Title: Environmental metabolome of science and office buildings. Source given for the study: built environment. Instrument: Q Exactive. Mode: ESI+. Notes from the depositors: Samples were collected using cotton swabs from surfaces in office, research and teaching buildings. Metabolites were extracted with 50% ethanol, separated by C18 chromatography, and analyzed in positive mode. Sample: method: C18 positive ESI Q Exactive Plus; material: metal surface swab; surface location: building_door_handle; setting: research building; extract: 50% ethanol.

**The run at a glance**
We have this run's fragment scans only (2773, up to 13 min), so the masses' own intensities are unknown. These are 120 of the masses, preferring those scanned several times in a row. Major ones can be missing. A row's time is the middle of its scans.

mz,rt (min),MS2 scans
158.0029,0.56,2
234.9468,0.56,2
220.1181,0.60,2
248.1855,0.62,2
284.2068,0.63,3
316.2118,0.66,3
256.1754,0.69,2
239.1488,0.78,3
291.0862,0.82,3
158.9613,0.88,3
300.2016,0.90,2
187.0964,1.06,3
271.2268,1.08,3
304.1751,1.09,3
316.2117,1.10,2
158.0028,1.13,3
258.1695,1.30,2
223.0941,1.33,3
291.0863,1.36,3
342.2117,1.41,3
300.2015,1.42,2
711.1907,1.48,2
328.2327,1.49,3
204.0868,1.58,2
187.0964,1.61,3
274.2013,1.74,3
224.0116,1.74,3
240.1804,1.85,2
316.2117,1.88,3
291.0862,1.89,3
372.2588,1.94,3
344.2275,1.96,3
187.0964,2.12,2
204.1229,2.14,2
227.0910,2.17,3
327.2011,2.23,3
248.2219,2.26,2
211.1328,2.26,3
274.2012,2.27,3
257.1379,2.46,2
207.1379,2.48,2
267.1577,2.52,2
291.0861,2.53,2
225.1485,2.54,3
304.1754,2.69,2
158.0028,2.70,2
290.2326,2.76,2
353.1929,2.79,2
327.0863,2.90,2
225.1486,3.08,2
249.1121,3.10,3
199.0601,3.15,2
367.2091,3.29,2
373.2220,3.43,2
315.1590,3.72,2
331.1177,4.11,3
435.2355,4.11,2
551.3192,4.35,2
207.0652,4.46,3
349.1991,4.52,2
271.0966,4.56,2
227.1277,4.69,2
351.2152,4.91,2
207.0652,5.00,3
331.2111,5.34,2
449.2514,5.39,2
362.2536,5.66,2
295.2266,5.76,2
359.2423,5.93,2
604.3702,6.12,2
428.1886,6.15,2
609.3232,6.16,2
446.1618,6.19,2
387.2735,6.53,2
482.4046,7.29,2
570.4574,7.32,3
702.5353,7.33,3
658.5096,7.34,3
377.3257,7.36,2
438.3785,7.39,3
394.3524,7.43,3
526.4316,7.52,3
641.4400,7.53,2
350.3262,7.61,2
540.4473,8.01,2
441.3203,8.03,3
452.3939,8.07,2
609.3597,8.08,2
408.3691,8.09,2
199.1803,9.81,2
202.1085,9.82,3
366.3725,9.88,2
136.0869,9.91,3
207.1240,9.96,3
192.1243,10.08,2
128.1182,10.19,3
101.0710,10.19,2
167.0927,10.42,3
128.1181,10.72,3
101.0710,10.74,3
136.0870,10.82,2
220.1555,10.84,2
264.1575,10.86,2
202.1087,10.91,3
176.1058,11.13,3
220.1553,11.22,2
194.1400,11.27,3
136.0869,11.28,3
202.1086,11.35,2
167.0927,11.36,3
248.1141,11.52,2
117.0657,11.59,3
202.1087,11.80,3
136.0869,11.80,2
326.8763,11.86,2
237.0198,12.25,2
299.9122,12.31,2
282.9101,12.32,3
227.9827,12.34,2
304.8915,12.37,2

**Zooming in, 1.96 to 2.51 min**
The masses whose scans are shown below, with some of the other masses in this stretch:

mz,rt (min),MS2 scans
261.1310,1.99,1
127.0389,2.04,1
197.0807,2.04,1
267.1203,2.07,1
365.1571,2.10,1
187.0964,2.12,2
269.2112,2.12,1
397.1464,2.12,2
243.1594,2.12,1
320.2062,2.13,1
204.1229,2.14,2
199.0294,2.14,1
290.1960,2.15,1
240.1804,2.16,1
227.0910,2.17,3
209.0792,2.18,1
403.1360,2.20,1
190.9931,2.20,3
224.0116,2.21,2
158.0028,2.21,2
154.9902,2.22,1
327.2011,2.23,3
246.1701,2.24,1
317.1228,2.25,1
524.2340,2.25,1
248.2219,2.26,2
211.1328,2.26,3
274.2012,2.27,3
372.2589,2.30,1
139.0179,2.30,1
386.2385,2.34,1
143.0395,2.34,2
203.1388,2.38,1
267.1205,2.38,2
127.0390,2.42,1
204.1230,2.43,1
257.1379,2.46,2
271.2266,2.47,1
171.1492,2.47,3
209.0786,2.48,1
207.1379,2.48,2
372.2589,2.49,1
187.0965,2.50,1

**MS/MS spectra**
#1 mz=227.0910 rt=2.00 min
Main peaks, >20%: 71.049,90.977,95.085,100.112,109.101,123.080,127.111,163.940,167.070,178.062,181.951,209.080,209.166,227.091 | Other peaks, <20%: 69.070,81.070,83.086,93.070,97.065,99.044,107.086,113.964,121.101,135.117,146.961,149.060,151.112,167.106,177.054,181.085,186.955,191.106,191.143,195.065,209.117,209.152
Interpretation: Likely formula C11H14O5 ([M+H]+, ion C11H15O5+).
Annotated peaks:
69.070 = C5H9+
71.049 = C4H7O+
81.070 = C6H9+
83.086 = C6H11+
93.070 = C7H9+
95.085 = C7H11+
97.065 = C6H9O+
99.044 = C5H7O2+
107.086 = C8H11+
109.101 = C8H13+
121.101 = C9H13+
123.080 = C8H11O+
127.111 = C8H15O+ (loss of C3O4)
149.060 = C9H9O2+ (loss of C2H6O3)
167.070 = C9H11O3+ (loss of C2H4O2)
177.054 = C10H9O3+
178.062 = C10H10O3+•
181.085 = C10H13O3+ (loss of CH2O2)
195.065 = C10H11O4+ (loss of CH4O)
209.080 = C11H13O4+ (loss of H2O)
227.091 = precursor

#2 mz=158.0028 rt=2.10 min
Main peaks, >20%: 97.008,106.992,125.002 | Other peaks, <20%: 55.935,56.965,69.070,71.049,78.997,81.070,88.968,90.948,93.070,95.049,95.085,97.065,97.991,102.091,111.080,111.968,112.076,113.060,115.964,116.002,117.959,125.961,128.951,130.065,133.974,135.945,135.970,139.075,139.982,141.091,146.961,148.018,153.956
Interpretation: No confident formula. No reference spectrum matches.

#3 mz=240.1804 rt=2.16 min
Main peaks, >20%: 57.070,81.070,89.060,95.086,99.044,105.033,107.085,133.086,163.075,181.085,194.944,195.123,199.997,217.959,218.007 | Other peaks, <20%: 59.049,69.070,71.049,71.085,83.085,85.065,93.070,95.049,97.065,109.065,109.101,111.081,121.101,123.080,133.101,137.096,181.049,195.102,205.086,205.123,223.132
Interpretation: Likely formula C10H22O5 ([M+NH4]+, ion C10H26NO5+). A better scan would help confirm this.
Annotated peaks:
57.070 = C4H9+
59.049 = C3H7O+
69.070 = C5H9+
71.049 = C4H7O+
71.085 = C5H11+
81.070 = C6H9+
83.085 = C6H11+
85.065 = C5H9O+
89.060 = C4H9O2+
93.070 = C7H9+
95.049 = C6H7O+
95.086 = C7H11+
97.065 = C6H9O+
99.044 = C5H7O2+
107.085 = C8H11+
109.065 = C7H9O+
109.101 = C8H13+
111.081 = C7H11O+
121.101 = C9H13+
123.080 = C8H11O+
137.096 = C9H13O+
195.123 = C8H19O5+ (loss of C2H7N)
Candidates for C10H22O5 [M+NH4]+, with the chance of each:
3,6,9,12-Tetraoxatetradecan-1-ol, CCOCCOCCOCCOCCO: 26%
something else: 74%

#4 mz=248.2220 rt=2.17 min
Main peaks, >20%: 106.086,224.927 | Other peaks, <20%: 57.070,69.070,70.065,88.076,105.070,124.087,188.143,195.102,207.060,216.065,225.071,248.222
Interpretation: By mass alone: 106.086 C4H12NO2+, 88.076 C4H10NO+, 57.070 C4H9+. No confident formula. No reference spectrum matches.

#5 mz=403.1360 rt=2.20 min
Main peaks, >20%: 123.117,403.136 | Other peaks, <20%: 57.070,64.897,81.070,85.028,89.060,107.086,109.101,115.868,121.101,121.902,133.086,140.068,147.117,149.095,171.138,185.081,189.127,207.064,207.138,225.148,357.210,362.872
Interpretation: Best ion formula, uncertain: C19H24NaO8+. A better scan would help confirm this.
Annotated peaks:
57.070 = C4H9+
81.070 = C6H9+
85.028 = C4H5O2+
89.060 = C4H9O2+
107.086 = C8H11+
109.101 = C8H13+
121.101 = C9H13+
123.117 = C9H15+
133.086 = C6H13O3+
147.117 = C11H15+
149.095 = C10H13O+
171.138 = C10H19O2+
185.081 = C9H13O4+
189.127 = C13H17O+
207.064 = C11H11O4+
207.138 = C13H19O2+
225.148 = C13H21O3+
403.136 = precursor

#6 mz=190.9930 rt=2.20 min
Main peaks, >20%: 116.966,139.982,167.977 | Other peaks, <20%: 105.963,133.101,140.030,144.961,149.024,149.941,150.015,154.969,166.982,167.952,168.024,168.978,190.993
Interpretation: Likely inorganic or metal-containing ion.

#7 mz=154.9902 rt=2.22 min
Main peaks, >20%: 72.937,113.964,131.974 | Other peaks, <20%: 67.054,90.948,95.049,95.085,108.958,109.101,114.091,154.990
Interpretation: Likely inorganic or metal-containing ion.

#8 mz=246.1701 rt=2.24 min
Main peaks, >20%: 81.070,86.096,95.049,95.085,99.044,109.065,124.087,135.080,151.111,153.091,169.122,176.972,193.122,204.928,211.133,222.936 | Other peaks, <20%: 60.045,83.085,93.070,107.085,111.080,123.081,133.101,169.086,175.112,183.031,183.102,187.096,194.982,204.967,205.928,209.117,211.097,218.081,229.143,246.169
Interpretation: Ion formula C12H24NO4+; adduct and structure open.
Annotated peaks:
81.070 = C6H9+
83.085 = C6H11+
93.070 = C7H9+
95.049 = C6H7O+
95.085 = C7H11+
99.044 = C5H7O2+
107.085 = C8H11+
109.065 = C7H9O+
111.080 = C7H11O+
123.081 = C8H11O+
133.101 = C10H13+
135.080 = C9H11O+
151.111 = C10H15O+
153.091 = C9H13O2+
169.086 = C9H13O3+
169.122 = C10H17O2+ (loss of C2H7NO2)
175.112 = C12H15O+
183.102 = C10H15O3+
187.096 = C9H15O4+ (loss of C3H9N)
193.122 = C12H17O2+ (loss of 2 H2O + NH3)
211.133 = C12H19O3+ (loss of H2O + NH3)
229.143 = C12H21O4+ (loss of NH3)
246.169 = precursor

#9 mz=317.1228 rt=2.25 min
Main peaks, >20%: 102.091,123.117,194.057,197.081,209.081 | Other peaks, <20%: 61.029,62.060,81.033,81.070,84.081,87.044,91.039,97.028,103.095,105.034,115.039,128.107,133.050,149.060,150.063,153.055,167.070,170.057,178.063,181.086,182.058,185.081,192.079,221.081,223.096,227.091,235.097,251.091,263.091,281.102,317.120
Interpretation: Likely formula C14H20O8 ([M+H]+, ion C14H21O8+).
Annotated peaks:
81.033 = C5H5O+
81.070 = C6H9+
115.039 = C5H7O3+
123.117 = C9H15+
149.060 = C9H9O2+
167.070 = C9H11O3+
181.086 = C10H13O3+
185.081 = C9H13O4+
194.057 = C10H10O4+•
197.081 = C10H13O4+
209.081 = C11H13O4+
227.091 = C11H15O5+ (loss of C3H6O3)
235.097 = C13H15O4+
251.091 = C13H15O5+
263.091 = C14H15O5+ (loss of 3 H2O)
281.102 = C14H17O6+ (loss of 2 H2O)
317.120 = precursor

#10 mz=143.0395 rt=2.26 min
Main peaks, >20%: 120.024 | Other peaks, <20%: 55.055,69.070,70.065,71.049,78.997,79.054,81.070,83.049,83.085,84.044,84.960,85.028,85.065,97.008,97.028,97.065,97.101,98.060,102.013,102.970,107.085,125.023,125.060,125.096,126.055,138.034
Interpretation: By mass alone: 98.060 C5H8NO+, 97.065 C6H9O+, 71.049 C4H7O+. No confident formula. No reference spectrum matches.

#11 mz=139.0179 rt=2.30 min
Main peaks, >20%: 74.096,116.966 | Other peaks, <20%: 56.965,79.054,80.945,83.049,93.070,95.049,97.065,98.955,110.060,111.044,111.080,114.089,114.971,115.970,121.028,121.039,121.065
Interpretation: No confident formula. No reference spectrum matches.

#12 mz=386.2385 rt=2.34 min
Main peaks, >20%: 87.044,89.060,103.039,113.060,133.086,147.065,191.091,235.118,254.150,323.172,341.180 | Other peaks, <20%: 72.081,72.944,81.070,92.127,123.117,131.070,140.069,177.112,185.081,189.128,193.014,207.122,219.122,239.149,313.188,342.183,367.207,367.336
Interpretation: Precursor loses C2H7N to 341.180. By mass alone: 147.065 C6H11O4+, 133.086 C6H13O3+, 131.070 C6H11O3+, 123.117 C9H15+, 113.060 C6H9O2+, 103.039 C4H7O3+, 89.060 C4H9O2+, 87.044 C4H7O2+, 81.070 C6H9+, 72.081 C4H10N+. Possible markers: 133.086 (polyethylene glycol unit), 89.060 (polyethylene glycol unit). Formula candidates: C16H36NO9+, score 0.22. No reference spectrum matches.

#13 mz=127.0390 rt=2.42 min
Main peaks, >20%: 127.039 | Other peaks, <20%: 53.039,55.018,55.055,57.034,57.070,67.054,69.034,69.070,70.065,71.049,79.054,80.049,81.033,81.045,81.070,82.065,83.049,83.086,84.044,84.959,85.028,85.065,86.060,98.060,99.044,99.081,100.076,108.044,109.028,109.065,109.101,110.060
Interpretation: Ion formula C6H7O3+; adduct and structure open.

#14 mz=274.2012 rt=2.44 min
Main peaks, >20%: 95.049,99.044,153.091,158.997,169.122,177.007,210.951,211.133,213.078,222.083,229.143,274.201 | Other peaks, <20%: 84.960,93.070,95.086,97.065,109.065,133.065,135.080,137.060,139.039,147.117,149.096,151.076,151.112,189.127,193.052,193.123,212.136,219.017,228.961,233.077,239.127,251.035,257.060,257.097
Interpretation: Best ion formula, uncertain: C14H28NO4+.
Annotated peaks:
93.070 = C7H9+
95.049 = C6H7O+
95.086 = C7H11+
97.065 = C6H9O+
99.044 = C5H7O2+
109.065 = C7H9O+
133.065 = C9H9O+
135.080 = C9H11O+
137.060 = C8H9O2+
139.039 = C7H7O3+
147.117 = C11H15+
149.096 = C10H13O+
169.122 = C10H17O2+
189.127 = C13H17O+
193.123 = C12H17O2+
211.133 = C12H19O3+
229.143 = C12H21O4+ (loss of C2H7N)
274.201 = precursor

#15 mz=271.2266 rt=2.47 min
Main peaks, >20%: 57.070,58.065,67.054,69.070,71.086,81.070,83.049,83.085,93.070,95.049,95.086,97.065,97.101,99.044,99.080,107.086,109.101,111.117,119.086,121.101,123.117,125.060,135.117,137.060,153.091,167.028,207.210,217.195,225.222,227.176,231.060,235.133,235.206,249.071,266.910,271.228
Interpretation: Precursor loses 2 H2O to 235.206, CH2O2 to 225.222, 3 H2O to 217.195, CH2O2 + H2O to 207.210. By mass alone: 123.117 C9H15+, 111.117 C8H15+, 109.101 C8H13+, 99.080 C6H11O+, 99.044 C5H7O2+, 97.101 C7H13+, 97.065 C6H9O+, 95.086 C7H11+, 83.085 C6H11+, 83.049 C5H7O+, 81.070 C6H9+, 71.086 C5H11+, 69.070 C5H9+, 67.054 C5H7+, 58.065 C3H8N+, 57.070 C4H9+. No confident formula. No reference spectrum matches.

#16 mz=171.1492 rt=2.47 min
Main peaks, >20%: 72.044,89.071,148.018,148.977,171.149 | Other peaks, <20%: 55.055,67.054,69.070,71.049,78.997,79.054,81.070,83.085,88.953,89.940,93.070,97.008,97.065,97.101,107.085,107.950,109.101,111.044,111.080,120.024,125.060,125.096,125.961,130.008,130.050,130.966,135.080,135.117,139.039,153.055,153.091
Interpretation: Best ion formula, uncertain: C9H19N2O+. A better scan would help confirm this.

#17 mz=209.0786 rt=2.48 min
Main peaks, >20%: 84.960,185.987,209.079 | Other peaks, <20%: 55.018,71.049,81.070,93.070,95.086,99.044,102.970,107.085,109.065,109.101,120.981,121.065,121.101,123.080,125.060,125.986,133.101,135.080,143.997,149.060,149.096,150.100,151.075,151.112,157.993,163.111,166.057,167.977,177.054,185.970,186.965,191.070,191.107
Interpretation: Ion formula C9H14NaO4+; adduct and structure open. This ion alone may not settle the call.

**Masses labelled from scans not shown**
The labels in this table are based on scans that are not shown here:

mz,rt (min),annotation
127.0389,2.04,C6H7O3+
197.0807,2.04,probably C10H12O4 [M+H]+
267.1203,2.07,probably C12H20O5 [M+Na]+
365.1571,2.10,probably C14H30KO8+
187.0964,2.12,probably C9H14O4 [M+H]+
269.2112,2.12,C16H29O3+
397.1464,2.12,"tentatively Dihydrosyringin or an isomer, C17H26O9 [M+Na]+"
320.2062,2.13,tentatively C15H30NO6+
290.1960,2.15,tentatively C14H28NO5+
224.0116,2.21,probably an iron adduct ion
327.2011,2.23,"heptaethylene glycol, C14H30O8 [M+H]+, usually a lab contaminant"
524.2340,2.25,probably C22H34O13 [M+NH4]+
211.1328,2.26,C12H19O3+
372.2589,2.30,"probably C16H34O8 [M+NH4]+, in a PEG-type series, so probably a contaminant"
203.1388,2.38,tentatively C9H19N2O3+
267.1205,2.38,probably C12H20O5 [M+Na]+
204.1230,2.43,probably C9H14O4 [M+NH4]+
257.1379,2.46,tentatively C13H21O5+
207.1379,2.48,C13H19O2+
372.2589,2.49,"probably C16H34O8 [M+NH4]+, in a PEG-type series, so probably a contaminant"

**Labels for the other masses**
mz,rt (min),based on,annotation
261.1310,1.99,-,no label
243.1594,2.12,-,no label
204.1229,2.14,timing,probably [M+NH4]+ of the molecule that gives 187.0964 (C9H14O4)
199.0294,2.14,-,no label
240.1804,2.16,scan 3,probably C10H22O5 [M+NH4]+
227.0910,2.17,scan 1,probably C11H14O5 [M+H]+
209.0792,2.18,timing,probably [M+Na]+ of the molecule that gives 187.0964 (C9H14O4)
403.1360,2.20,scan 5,tentatively C19H24NaO8+
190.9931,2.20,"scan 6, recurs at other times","probably an inorganic or metal-containing ion (perhaps background, or a peak's tail)"
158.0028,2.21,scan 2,no label
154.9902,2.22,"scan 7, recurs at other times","probably an inorganic or metal-containing ion (perhaps background, or a peak's tail)"
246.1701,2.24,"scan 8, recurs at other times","C12H24NO4+ (perhaps background, or a peak's tail)"
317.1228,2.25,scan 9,probably C14H20O8 [M+H]+
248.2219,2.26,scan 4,no label
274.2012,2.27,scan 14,tentatively C14H28NO4+
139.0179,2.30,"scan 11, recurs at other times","no label (perhaps background, or a peak's tail)"
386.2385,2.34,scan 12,no label
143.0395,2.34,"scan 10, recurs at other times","no label (perhaps background, or a peak's tail)"
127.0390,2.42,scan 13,probably C6H7O3+
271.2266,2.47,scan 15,no label
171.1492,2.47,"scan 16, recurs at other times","tentatively C9H19N2O+ (perhaps background, or a peak's tail)"
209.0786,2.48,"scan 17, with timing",probably [M+Na]+ of the molecule that gives 204.1230 (C9H14O4)
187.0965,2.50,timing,probably [M+H]+ of the molecule that gives 204.1230 (C9H14O4)

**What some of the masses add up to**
- At 2.12 min, 3 masses probably come from one molecule, C9H14O4: 187.0964 [M+H]+, 209.0792 [M+Na]+ and 204.1229 [M+NH4]+.
- At 2.43 min, 3 masses probably come from one molecule, C9H14O4: 204.1230 [M+NH4]+, 187.0965 [M+H]+ and 209.0786 [M+Na]+.